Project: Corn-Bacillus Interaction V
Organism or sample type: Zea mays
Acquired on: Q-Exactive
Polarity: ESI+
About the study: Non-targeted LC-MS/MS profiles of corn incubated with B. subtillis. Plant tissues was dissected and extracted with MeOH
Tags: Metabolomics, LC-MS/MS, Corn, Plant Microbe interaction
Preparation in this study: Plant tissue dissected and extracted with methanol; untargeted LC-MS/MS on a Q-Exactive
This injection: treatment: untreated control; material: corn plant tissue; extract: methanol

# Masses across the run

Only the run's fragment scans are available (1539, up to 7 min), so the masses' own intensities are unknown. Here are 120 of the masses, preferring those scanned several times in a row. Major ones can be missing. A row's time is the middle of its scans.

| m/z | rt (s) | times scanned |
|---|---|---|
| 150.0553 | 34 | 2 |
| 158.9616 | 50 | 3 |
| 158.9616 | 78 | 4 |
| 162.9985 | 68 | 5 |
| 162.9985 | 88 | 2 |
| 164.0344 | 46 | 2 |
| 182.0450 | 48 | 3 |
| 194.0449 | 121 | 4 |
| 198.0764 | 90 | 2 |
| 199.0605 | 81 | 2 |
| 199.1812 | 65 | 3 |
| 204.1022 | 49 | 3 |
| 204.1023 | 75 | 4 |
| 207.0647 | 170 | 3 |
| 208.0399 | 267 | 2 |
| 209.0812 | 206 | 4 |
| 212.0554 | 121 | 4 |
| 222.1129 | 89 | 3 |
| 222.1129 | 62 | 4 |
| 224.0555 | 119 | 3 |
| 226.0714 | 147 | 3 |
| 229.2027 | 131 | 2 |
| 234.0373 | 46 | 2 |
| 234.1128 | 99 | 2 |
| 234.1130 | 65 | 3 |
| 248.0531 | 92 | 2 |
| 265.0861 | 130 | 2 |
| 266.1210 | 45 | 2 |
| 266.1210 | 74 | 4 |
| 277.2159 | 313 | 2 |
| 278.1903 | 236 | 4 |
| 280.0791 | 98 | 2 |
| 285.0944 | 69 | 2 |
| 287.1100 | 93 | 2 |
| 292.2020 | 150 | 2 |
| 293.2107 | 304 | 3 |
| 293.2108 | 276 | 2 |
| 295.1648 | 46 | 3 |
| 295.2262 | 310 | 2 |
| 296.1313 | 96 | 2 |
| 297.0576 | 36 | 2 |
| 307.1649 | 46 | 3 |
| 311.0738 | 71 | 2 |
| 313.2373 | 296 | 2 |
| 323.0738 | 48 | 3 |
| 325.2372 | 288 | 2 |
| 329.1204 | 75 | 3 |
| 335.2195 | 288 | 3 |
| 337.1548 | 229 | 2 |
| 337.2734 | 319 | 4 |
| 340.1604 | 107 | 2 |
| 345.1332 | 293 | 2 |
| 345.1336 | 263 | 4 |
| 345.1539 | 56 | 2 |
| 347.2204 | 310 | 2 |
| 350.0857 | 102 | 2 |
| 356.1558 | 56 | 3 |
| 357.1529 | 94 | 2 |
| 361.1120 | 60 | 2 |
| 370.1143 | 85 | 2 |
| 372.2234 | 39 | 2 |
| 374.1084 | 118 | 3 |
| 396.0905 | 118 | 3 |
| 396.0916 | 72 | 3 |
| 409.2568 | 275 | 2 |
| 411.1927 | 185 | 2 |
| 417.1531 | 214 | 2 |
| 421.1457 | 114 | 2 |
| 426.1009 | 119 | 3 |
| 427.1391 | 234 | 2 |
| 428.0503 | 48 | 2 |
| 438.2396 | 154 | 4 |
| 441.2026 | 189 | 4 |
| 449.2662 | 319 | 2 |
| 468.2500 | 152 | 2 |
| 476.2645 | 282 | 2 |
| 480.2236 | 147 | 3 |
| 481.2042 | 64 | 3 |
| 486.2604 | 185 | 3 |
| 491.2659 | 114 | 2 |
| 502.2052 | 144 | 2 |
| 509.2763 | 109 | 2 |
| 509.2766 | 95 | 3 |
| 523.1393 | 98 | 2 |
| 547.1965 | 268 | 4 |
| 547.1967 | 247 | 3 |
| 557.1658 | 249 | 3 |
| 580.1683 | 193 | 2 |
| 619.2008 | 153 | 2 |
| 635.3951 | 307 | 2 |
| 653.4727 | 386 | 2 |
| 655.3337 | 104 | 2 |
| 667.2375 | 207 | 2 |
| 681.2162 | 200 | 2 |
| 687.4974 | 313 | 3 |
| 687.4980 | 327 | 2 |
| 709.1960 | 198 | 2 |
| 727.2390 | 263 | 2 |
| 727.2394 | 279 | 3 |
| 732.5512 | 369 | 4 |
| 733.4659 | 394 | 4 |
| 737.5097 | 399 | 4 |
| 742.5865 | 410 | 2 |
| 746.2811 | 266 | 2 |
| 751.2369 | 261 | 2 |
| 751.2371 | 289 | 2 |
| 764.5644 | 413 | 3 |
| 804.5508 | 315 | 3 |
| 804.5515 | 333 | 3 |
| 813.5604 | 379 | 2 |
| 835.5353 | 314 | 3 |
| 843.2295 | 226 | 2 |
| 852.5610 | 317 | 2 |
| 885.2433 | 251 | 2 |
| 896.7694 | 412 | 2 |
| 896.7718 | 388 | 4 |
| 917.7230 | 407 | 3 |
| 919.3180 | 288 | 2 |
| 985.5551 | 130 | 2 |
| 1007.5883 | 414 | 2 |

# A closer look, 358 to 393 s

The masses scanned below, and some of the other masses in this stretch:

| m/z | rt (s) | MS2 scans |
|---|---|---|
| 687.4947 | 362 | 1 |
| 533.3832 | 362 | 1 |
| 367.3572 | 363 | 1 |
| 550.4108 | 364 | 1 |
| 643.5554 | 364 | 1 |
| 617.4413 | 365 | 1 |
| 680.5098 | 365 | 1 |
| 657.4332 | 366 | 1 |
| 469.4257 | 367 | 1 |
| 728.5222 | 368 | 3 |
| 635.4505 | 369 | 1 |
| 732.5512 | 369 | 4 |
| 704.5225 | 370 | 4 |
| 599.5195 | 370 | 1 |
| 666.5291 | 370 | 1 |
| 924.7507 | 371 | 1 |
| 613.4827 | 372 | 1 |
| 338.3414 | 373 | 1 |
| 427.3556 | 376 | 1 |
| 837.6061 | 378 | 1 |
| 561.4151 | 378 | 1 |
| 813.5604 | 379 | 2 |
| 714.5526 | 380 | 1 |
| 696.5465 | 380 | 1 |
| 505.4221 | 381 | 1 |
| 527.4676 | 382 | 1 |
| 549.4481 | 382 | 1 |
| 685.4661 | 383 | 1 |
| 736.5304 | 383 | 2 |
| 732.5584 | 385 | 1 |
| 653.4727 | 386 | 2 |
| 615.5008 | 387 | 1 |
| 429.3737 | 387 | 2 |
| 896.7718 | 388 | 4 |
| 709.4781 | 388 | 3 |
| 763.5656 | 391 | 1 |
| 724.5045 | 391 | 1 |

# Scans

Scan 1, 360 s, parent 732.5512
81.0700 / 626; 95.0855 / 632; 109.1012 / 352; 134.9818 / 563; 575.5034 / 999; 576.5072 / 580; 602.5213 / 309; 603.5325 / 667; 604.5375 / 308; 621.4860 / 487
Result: Best ion formula, uncertain: C36H78NO13+. This scan alone may not settle the call.

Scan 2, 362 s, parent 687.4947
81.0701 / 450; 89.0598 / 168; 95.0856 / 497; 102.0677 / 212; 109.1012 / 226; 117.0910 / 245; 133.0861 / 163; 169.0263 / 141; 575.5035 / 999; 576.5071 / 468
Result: C38H72O8P+; most likely C38H71O8P as [M+H]+. No structure assigned. Confidence 0.85. Likely class: Glycerophospholipids.
Peak assignments: m/z 81.0701 C6H9+ | m/z 95.0856 C7H11+ | m/z 109.1012 C8H13+ | m/z 117.0910 C6H13O2+ | m/z 169.0263 C4H10O5P+ | m/z 575.5035 C37H67O4+ (CH5O4P lost)
Structure candidates for C38H71O8P [M+H]+, most likely first: CCCCCC=CCC=CCCCCCCCC(=O)OC(COC(=O)CCCCCCCCCCCCCCC)COP(=O)(O)OC (21%) | CCCCCCCC=CCCCCCCCC(=O)OCC(COP(=O)(O)OC)OC(=O)CCCCCCCC=CCCCCCCC (5%) | something else (74%)

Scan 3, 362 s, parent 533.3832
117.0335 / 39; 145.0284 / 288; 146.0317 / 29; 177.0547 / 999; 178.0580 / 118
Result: Likely COc1cc(C=CC(=O)OCCCCCCCCCCCCCCCCCCCCCC(=O)O)ccc1O or a close isomer (C32H52O6, [M+H]+). Confidence 0.71.
Peak assignments: m/z 145.0284 C9H5O2+ | m/z 177.0547 C10H9O3+

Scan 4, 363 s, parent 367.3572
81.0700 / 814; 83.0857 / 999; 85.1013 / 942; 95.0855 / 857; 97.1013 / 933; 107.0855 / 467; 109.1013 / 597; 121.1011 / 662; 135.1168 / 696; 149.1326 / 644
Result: The ion is C24H47O2+. Confidence 0.99. Likely class: Fatty Acyls.
Peak assignments: m/z 81.0700 C6H9+ | m/z 83.0857 C6H11+ | m/z 85.1013 C6H13+ | m/z 95.0855 C7H11+ | m/z 97.1013 C7H13+ | m/z 107.0855 C8H11+ | m/z 109.1013 C8H13+ | m/z 121.1011 C9H13+ | m/z 135.1168 C10H15+ | m/z 149.1326 C11H17+

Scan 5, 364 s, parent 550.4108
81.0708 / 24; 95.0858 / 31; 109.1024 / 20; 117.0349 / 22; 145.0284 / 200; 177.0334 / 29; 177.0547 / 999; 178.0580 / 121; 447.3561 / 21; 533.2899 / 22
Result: Appears at about the same time as scan 3, and together they fit one molecule, C32H52O6, as [M+H]+ there and [M+NH4]+ here. [M+NH4]+ of C32H52O6; a weak lead is COc1cc(C=CC(=O)OCCCCCCCCCCCCCCCCCCCCCC(=O)O)ccc1O or something close to it. Confidence 0.51.
Peak assignments: m/z 145.0284 C9H5O2+ | m/z 177.0547 C10H9O3+
Structure candidates for C32H52O6 [M+NH4]+, most likely first: COc1cc(C=CC(=O)OCCCCCCCCCCCCCCCCCCCCCC(=O)O)ccc1O (39%) | COC(=O)CCCCCCCCCCCCCCCCCCCCOC(=O)C=Cc1ccc(O)c(OC)c1 (in silico) (4%) | something else (57%)

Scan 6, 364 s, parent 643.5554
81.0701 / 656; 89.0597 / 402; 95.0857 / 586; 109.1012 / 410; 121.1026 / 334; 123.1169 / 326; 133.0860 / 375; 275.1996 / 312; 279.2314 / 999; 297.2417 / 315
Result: By mass alone: 133.0860 C6H13O3+, 123.1169 C9H15+, 109.1012 C8H13+, 95.0857 C7H11+, 89.0597 C4H9O2+, 81.0701 C6H9+. Possible markers: 133.0860 (polyethylene glycol unit), 89.0597 (polyethylene glycol unit). No formula scored well. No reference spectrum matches.

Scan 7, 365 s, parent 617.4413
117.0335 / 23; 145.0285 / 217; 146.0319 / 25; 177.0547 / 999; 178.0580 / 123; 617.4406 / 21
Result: [M+H]+ of C37H60O7; a weak lead is COc1cc(C=CC(=O)OCC2COC(=O)CCCCCCCCCCCCCCCCCCCCCCCO2)ccc1O or something close to it. Confidence 0.51.
Peak assignments: m/z 145.0285 C9H5O2+ | m/z 177.0547 C10H9O3+ | m/z 617.4406 C37H61O7+ precursor
Structure candidates, most likely first: COc1cc(C=CC(=O)OCC2COC(=O)CCCCCCCCCCCCCCCCCCCCCCCO2)ccc1O as [M+H]+ (32%) | COc1cc(C=CC(=O)OCCCCCCCCCCCCCCCCCCCCCCCC(=O)OCC(O)CO)ccc1O as [M+H-H2O]+ (9%) | something else (59%)

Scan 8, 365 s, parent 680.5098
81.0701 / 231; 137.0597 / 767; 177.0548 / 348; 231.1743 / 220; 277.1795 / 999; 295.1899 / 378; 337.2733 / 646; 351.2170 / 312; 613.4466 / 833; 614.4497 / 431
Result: C39H70NO8+; most likely C39H66O8 as [M+NH4]+. No structure assigned. Confidence 0.73.
Peak assignments: m/z 81.0701 C6H9+ | m/z 137.0597 C8H9O2+ | m/z 177.0548 C10H9O3+ | m/z 231.1743 C16H23O+ | m/z 277.1795 C17H25O3+ | m/z 295.1899 C17H27O4+ | m/z 337.2733 C21H37O3+ | m/z 351.2170 C20H31O5+ | m/z 613.4466 C38H61O6+

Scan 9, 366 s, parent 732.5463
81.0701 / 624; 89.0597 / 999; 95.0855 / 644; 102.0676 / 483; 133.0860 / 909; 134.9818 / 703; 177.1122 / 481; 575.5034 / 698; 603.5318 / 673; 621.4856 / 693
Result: C36H78NO13+; most likely C36H74O13 as [M+NH4]+. No structure assigned. Confidence 0.75.
Peak assignments: m/z 81.0701 C6H9+ | m/z 89.0597 C4H9O2+ | m/z 95.0855 C7H11+ | m/z 133.0860 C6H13O3+ | m/z 177.1122 C8H17O4+
Structure candidates for C36H74O13 [M+NH4]+, most likely first: CCCCCCCCCCCCOCCOCCOCCOCCOCCOCCOCCOCCOCCOCCOCCOCCO (38%) | CCCCCCCCCCCCC(O)COCCOCCOCCOCCOCCOCCOCCOCCOCCOCCOCCO (5%) | CCCCCCOCCOCCOCCOCCOCCOCCOCCOCCOCCOCCOCCOCCOCCCCCC (4%) | CCCCCCCOCCOCCOCCOCCOCCOCCOCCOCCOCCOCCOCCOCCOCCCCC (4%) | CCCCCCCOCCOCCOCCOCCOCCOCCOCCOCCOCCOCCOCCOCCOCC(C)CC (4%) | something else (45%)

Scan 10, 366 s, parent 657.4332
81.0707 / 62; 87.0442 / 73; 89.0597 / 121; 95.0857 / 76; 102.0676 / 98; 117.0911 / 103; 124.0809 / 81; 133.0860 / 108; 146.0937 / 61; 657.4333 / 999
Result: [M+Na]+ of C37H62O8; a weak lead is COc1cc(C=CC(=O)OCCCCCCCCCCCCCCCCCCCCCCCC(=O)OCC(O)CO)ccc1O or something close to it. Another ion of the same compound would help confirm this. Confidence 0.50.
Peak assignments: m/z 81.0707 C6H9+ | m/z 87.0442 C4H7O2+ | m/z 95.0857 C7H11+ | m/z 117.0911 C6H13O2+ | m/z 657.4333 C37H62NaO8+ precursor

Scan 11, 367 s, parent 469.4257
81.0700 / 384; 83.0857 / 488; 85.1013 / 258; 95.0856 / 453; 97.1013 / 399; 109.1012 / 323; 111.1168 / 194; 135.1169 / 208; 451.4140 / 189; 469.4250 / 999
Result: Tentatively the lipid MG 26:1 (C29H56O4, [M+H]+). Confidence 0.52.
Peak assignments: m/z 81.0700 C6H9+ | m/z 83.0857 C6H11+ | m/z 85.1013 C6H13+ | m/z 95.0856 C7H11+ | m/z 97.1013 C7H13+ | m/z 109.1012 C8H13+ | m/z 111.1168 C8H15+ | m/z 135.1169 C10H15+ | m/z 451.4140 C29H55O3+ (H2O lost) | m/z 469.4250 C29H57O4+ precursor

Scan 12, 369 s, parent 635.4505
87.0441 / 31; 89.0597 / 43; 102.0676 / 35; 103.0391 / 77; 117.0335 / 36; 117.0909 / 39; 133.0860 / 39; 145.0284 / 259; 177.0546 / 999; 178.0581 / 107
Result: Comes out with scan 10, and the two masses fit one molecule, C37H62O8, as [M+Na]+ there and [M+H]+ here. [M+H]+ of C37H62O8; a weak lead is COc1cc(C=CC(=O)OCCCCCCCCCCCCCCCCCCCCCCCC(=O)OCC(O)CO)ccc1O or something close to it. Confidence 0.52. Likely class: Cinnamic acids and derivatives.
Peak assignments: m/z 103.0391 C4H7O3+ | m/z 145.0284 C9H5O2+ | m/z 177.0546 C10H9O3+
Structure candidates for C37H62O8 [M+H]+, most likely first: COc1cc(C=CC(=O)OCCCCCCCCCCCCCCCCCCCCCCCC(=O)OCC(O)CO)ccc1O (24%) | COc1cc(C=CC(=O)OCC(O)COC(=O)CCCCCCCCCCCCCCCCCCCCCCCO)ccc1O (in silico) (3%) | something else (73%)

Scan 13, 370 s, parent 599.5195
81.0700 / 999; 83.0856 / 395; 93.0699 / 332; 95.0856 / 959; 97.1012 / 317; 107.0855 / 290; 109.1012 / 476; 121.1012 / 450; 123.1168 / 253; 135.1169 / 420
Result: By mass alone: 135.1169 C10H15+, 123.1168 C9H15+, 121.1012 C9H13+, 109.1012 C8H13+, 107.0855 C8H11+, 97.1012 C7H13+, 95.0856 C7H11+, 93.0699 C7H9+, 83.0856 C6H11+, 81.0700 C6H9+. No formula scored well. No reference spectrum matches.

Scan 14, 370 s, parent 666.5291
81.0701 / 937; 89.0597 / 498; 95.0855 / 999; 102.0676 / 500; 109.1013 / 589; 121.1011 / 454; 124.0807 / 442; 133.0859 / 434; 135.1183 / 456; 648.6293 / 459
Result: Best ion formula, uncertain: C39H72NO7+. Another ion of the same compound would help confirm this. Confidence 0.64.
Peak assignments: m/z 81.0701 C6H9+ | m/z 95.0855 C7H11+ | m/z 109.1013 C8H13+ | m/z 121.1011 C9H13+

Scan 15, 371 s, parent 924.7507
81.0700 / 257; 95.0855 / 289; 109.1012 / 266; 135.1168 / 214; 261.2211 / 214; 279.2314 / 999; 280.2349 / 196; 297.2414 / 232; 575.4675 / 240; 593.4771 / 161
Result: Best ion formula, uncertain: C54H102NO10+.
Peak assignments: m/z 81.0700 C6H9+ | m/z 95.0855 C7H11+ | m/z 109.1012 C8H13+ | m/z 135.1168 C10H15+ | m/z 261.2211 C18H29O+ | m/z 279.2314 C18H31O2+ | m/z 297.2414 C18H33O3+ | m/z 575.4675 C36H63O5+ | m/z 593.4771 C36H65O6+

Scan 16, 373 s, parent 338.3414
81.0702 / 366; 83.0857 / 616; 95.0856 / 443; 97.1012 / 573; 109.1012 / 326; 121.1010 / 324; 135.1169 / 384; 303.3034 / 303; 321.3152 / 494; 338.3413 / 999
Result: C22H44NO+; most likely C22H43NO as [M+H]+. No structure assigned. Confidence 0.97. Likely class: Fatty Acyls.
Peak assignments: m/z 81.0702 C6H9+ | m/z 83.0857 C6H11+ | m/z 95.0856 C7H11+ | m/z 97.1012 C7H13+ | m/z 109.1012 C8H13+ | m/z 121.1010 C9H13+ | m/z 135.1169 C10H15+ | m/z 303.3034 C22H39+ (H2O + NH3 lost) | m/z 321.3152 C22H41O+ (NH3 lost) | m/z 338.3413 C22H44NO+ precursor

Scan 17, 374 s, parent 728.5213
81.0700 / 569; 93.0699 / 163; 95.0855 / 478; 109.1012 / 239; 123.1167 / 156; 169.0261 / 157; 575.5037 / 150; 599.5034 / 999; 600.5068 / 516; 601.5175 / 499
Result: Best ion formula, uncertain: C40H75NO8P+. Confidence 0.79.
Peak assignments: m/z 81.0700 C6H9+ | m/z 93.0699 C7H9+ | m/z 95.0855 C7H11+ | m/z 109.1012 C8H13+ | m/z 123.1167 C9H15+ | m/z 169.0261 C4H10O5P+ | m/z 575.5037 C37H67O4+ (C3H8NO4P lost) | m/z 599.5034 C39H67O4+ | m/z 601.5175 C39H69O4+ (CH6NO4P lost)

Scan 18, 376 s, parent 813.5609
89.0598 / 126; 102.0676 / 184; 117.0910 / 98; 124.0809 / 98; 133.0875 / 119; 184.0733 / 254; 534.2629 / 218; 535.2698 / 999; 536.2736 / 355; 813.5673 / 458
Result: By mass alone: 89.0598 C4H9O2+. No formula scored well. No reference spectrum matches.

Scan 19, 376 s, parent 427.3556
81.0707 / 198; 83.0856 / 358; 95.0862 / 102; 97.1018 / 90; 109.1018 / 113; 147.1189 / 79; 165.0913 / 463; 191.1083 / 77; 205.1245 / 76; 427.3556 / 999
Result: C29H47O2+; most likely C29H46O2 as [M+H]+. No structure assigned. Confidence 0.75.
Peak assignments: m/z 81.0707 C6H9+ | m/z 83.0856 C6H11+ | m/z 95.0862 C7H11+ | m/z 97.1018 C7H13+ | m/z 109.1018 C8H13+ | m/z 165.0913 C10H13O2+ | m/z 427.3556 C29H47O2+ precursor
Structure candidates for C29H46O2 [M+H]+, most likely first: CC(C)=CCCC(C)=CCCC(C)CCCC1(C)CCc2c(C)c(O)c(C)c(C)c2O1 (32%) | something else (68%)

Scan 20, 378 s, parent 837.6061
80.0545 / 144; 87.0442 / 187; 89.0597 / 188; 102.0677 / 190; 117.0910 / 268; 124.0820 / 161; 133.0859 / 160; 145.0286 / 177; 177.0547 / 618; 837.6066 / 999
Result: By mass alone: 117.0910 C6H13O2+, 89.0597 C4H9O2+, 87.0442 C4H7O2+. Possible markers: 89.0597 (polyethylene glycol unit). No formula scored well. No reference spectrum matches.

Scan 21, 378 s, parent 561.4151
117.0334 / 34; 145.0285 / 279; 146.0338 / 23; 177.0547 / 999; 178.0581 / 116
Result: Best ion formula, uncertain: C34H57O6+. Confidence 0.87.
Peak assignments: m/z 145.0285 C9H5O2+ | m/z 177.0547 C10H9O3+

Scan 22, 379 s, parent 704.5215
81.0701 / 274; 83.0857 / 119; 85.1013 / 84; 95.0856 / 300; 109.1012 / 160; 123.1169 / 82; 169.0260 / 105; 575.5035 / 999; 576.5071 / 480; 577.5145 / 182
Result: [M+NH4]+ of C38H71O8P; a weak lead is CCCCCC=CCC=CCCCCCCCC(=O)OC(COC(=O)CCCCCCCCCCCCCCC)COP(=O)(O)OC or something close to it. Confidence 0.53.
Peak assignments: m/z 81.0701 C6H9+ | m/z 83.0857 C6H11+ | m/z 85.1013 C6H13+ | m/z 95.0856 C7H11+ | m/z 109.1012 C8H13+ | m/z 123.1169 C9H15+ | m/z 169.0260 C4H10O5P+ | m/z 575.5035 C37H67O4+

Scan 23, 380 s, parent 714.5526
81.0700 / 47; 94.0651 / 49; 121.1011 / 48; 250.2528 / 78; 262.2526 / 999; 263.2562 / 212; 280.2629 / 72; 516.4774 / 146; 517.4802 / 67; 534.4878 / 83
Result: Tentatively the lipid HexCer 34:2;O3 (C40H75NO9, [M+H]+). Confidence 0.52.
Peak assignments: m/z 81.0700 C6H9+ | m/z 94.0651 C6H8N+ | m/z 121.1011 C9H13+ | m/z 250.2528 C17H32N+ | m/z 262.2526 C18H32N+ | m/z 280.2629 C18H34NO+ | m/z 516.4774 C34H62NO2+ (C6H14O7 lost) | m/z 534.4878 C34H64NO3+ (C6H12O6 lost)

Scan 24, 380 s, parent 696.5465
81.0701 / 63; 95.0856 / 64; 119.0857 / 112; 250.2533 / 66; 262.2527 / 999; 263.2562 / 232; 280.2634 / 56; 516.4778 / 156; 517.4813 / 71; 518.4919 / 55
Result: Tentatively the lipid HexCer 34:3;O2 (C40H73NO8, [M+H]+). Confidence 0.54.
Peak assignments: m/z 81.0701 C6H9+ | m/z 95.0856 C7H11+ | m/z 119.0857 C9H11+ | m/z 250.2533 C17H32N+ | m/z 262.2527 C18H32N+ | m/z 280.2634 C18H34NO+ | m/z 516.4778 C34H62NO2+ (C6H12O6 lost) | m/z 518.4919 C34H64NO2+ (C6H10O6 lost)

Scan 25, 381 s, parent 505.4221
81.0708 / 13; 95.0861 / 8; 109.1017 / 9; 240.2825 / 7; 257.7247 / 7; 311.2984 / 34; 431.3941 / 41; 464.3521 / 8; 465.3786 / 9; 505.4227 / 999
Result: Best ion formula, uncertain: C30H58NaO4+. Another ion of the same compound would help confirm this.

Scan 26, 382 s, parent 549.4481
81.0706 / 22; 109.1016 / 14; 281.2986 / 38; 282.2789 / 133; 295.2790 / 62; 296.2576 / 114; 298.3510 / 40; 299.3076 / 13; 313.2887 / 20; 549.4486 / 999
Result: The ion is C32H62NaO5+. This scan alone may not settle the call.

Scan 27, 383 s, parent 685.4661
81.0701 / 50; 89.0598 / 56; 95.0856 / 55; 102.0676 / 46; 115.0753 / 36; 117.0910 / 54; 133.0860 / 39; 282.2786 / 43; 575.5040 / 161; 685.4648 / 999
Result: By mass alone: 133.0860 C6H13O3+, 117.0910 C6H13O2+, 95.0856 C7H11+, 89.0598 C4H9O2+, 81.0701 C6H9+. Possible markers: 133.0860 (polyethylene glycol unit), 89.0598 (polyethylene glycol unit). No formula scored well. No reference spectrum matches.

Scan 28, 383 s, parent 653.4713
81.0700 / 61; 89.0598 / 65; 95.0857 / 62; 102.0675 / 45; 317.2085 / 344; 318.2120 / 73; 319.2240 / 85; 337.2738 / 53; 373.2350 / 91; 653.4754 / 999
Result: By mass alone: 95.0857 C7H11+, 89.0598 C4H9O2+, 81.0700 C6H9+. Possible markers: 89.0598 (polyethylene glycol unit). No formula scored well. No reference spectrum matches.

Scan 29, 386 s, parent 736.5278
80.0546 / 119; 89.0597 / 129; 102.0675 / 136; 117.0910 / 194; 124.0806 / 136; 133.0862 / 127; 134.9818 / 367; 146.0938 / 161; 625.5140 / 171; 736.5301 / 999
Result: Best ion formula, uncertain: C42H75NO7P+. Another ion of the same compound would help confirm this. Confidence 0.80.
Peak assignments: m/z 117.0910 C6H13O2+ | m/z 736.5301 C42H75NO7P+ precursor

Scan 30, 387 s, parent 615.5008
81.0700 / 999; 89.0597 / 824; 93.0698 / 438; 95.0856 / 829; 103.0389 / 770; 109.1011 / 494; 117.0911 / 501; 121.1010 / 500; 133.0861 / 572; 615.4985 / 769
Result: Best ion formula, uncertain: C39H67O5+.
Peak assignments: m/z 81.0700 C6H9+ | m/z 93.0698 C7H9+ | m/z 95.0856 C7H11+ | m/z 103.0389 C4H7O3+ | m/z 109.1011 C8H13+ | m/z 117.0911 C6H13O2+ | m/z 121.1010 C9H13+ | m/z 615.4985 C39H67O5+ precursor

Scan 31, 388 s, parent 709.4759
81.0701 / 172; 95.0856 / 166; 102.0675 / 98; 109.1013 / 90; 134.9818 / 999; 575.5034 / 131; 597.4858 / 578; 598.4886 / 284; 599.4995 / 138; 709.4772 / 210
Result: C38H71NaO8P+; most likely C38H71O8P as [M+Na]+. No structure assigned. Confidence 0.99. Likely class: Glycerophospholipids.
Peak assignments: m/z 81.0701 C6H9+ | m/z 95.0856 C7H11+ | m/z 109.1013 C8H13+ | m/z 134.9818 CH5NaO4P+ | m/z 599.4995 C37H68NaO4+ (CH3O4P lost) | m/z 709.4772 C38H71NaO8P+ precursor
Structure candidates for C38H71O8P [M+Na]+, most likely first: CCCCCC=CCC=CCCCCCCCC(=O)OC(COC(=O)CCCCCCCCCCCCCCC)COP(=O)(O)OC (21%) | CCCC=CCC=CCCCCCCCC(=O)OC(COC(=O)CCCCCCCCCCCCCCCCC)COP(=O)(O)OC (4%) | CCCCCC=CCC=CCCCCCCCCCC(=O)OC(COC(=O)CCCCCCCCCCCCC)COP(=O)(O)OC (3%) | CCCCCCC=CCC=CCCCCCCCC(=O)OC(COC(=O)CCCCCCCCCCCCCC)COP(=O)(O)OC (3%) | something else (69%)

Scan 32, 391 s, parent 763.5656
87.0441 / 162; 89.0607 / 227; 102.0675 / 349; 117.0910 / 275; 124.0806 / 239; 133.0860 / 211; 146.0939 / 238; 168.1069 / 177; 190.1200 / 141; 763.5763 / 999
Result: By mass alone: 133.0860 C6H13O3+, 87.0441 C4H7O2+. Possible markers: 133.0860 (polyethylene glycol unit). No formula scored well. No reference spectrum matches.

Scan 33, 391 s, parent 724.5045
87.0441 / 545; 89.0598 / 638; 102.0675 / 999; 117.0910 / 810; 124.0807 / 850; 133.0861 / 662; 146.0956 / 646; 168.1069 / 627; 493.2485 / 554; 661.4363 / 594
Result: By mass alone: 133.0861 C6H13O3+, 89.0598 C4H9O2+, 87.0441 C4H7O2+. Possible markers: 133.0861 (polyethylene glycol unit), 89.0598 (polyethylene glycol unit). No formula scored well. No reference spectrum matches.

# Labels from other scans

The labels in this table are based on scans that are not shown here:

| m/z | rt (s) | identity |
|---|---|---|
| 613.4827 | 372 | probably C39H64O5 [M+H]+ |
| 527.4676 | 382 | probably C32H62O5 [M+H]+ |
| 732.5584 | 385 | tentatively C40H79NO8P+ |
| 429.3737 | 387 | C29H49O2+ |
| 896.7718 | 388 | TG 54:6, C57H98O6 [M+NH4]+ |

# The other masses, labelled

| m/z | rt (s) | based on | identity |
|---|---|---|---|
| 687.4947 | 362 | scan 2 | probably C38H71O8P [M+H]+ |
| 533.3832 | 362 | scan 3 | likely COc1cc(C=CC(=O)OCCCCCCCCCCCCCCCCCCCCCC(=O)O)ccc1O or an isomer, C32H52O6 [M+H]+ |
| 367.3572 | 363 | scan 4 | C24H47O2+ |
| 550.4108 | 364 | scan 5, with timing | probably [M+NH4]+ of the molecule that gives 533.3832 (C32H52O6) |
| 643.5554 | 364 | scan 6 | unknown |
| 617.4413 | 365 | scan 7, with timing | tentatively COc1cc(C=CC(=O)OCC2COC(=O)CCCCCCCCCCCCCCCCCCCCCCCO2)ccc1O or an isomer, C37H60O7 [M+H]+, though it may just be [M+H-H2O]+ of the molecule that gives 635.4505 (C37H62O8) |
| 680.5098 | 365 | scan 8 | probably C39H66O8 [M+NH4]+ |
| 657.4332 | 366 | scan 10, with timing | probably [M+Na]+ of the molecule that gives 635.4505 (C37H62O8) |
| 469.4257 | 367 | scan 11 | tentatively MG 26:1, C29H56O4 [M+H]+ |
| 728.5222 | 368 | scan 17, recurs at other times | tentatively C40H75NO8P+ (perhaps background, or a peak's tail) |
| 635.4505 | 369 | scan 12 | tentatively COc1cc(C=CC(=O)OCCCCCCCCCCCCCCCCCCCCCCCC(=O)OCC(O)CO)ccc1O or an isomer, C37H62O8 [M+H]+ |
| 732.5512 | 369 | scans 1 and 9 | probably C36H74O13 [M+NH4]+ |
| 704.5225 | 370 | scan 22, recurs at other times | tentatively CCCCCC=CCC=CCCCCCCCC(=O)OC(COC(=O)CCCCCCCCCCCCCCC)COP(=O)(O)OC or an isomer, C38H71O8P [M+NH4]+ (perhaps background, or a peak's tail) |
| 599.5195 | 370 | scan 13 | unknown |
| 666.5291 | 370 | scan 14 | tentatively C39H72NO7+ |
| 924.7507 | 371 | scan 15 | tentatively C54H102NO10+ |
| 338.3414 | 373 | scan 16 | probably C22H43NO [M+H]+ |
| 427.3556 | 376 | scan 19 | probably C29H46O2 [M+H]+ |
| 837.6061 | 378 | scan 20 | unknown |
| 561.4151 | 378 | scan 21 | tentatively C34H57O6+ |
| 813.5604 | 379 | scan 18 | unknown |
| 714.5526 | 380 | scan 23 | tentatively HexCer 34:2;O3, C40H75NO9 [M+H]+ |
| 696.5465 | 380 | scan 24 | tentatively HexCer 34:3;O2, C40H73NO8 [M+H]+ |
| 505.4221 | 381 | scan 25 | tentatively C30H58NaO4+ |
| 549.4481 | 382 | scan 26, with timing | probably [M+Na]+ of the molecule that gives 527.4676 (C32H62O5) |
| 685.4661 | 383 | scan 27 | unknown |
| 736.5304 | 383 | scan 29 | tentatively C42H75NO7P+ |
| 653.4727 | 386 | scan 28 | unknown |
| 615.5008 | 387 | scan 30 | tentatively C39H67O5+ |
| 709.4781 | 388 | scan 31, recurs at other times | probably C38H71O8P [M+Na]+ (perhaps background, or a peak's tail) |
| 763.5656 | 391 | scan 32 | unknown |
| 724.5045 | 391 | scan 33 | unknown |

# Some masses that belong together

- At 362 s, 2 masses probably come from one molecule, likely COc1cc(C=CC(=O)OCCCCCCCCCCCCCCCCCCCCCC(=O)O)ccc1O or an isomer (C32H52O6): 533.3832 [M+H]+ and 550.4108 [M+NH4]+.
- At 369 s, 2 masses probably come from one molecule, tentatively COc1cc(C=CC(=O)OCCCCCCCCCCCCCCCCCCCCCCCC(=O)OCC(O)CO)ccc1O or an isomer (C37H62O8): 635.4505 [M+H]+ and 657.4332 [M+Na]+.
- At 382 s, 2 masses probably come from one molecule, C32H62O5: 527.4676 [M+H]+ and 549.4481 [M+Na]+.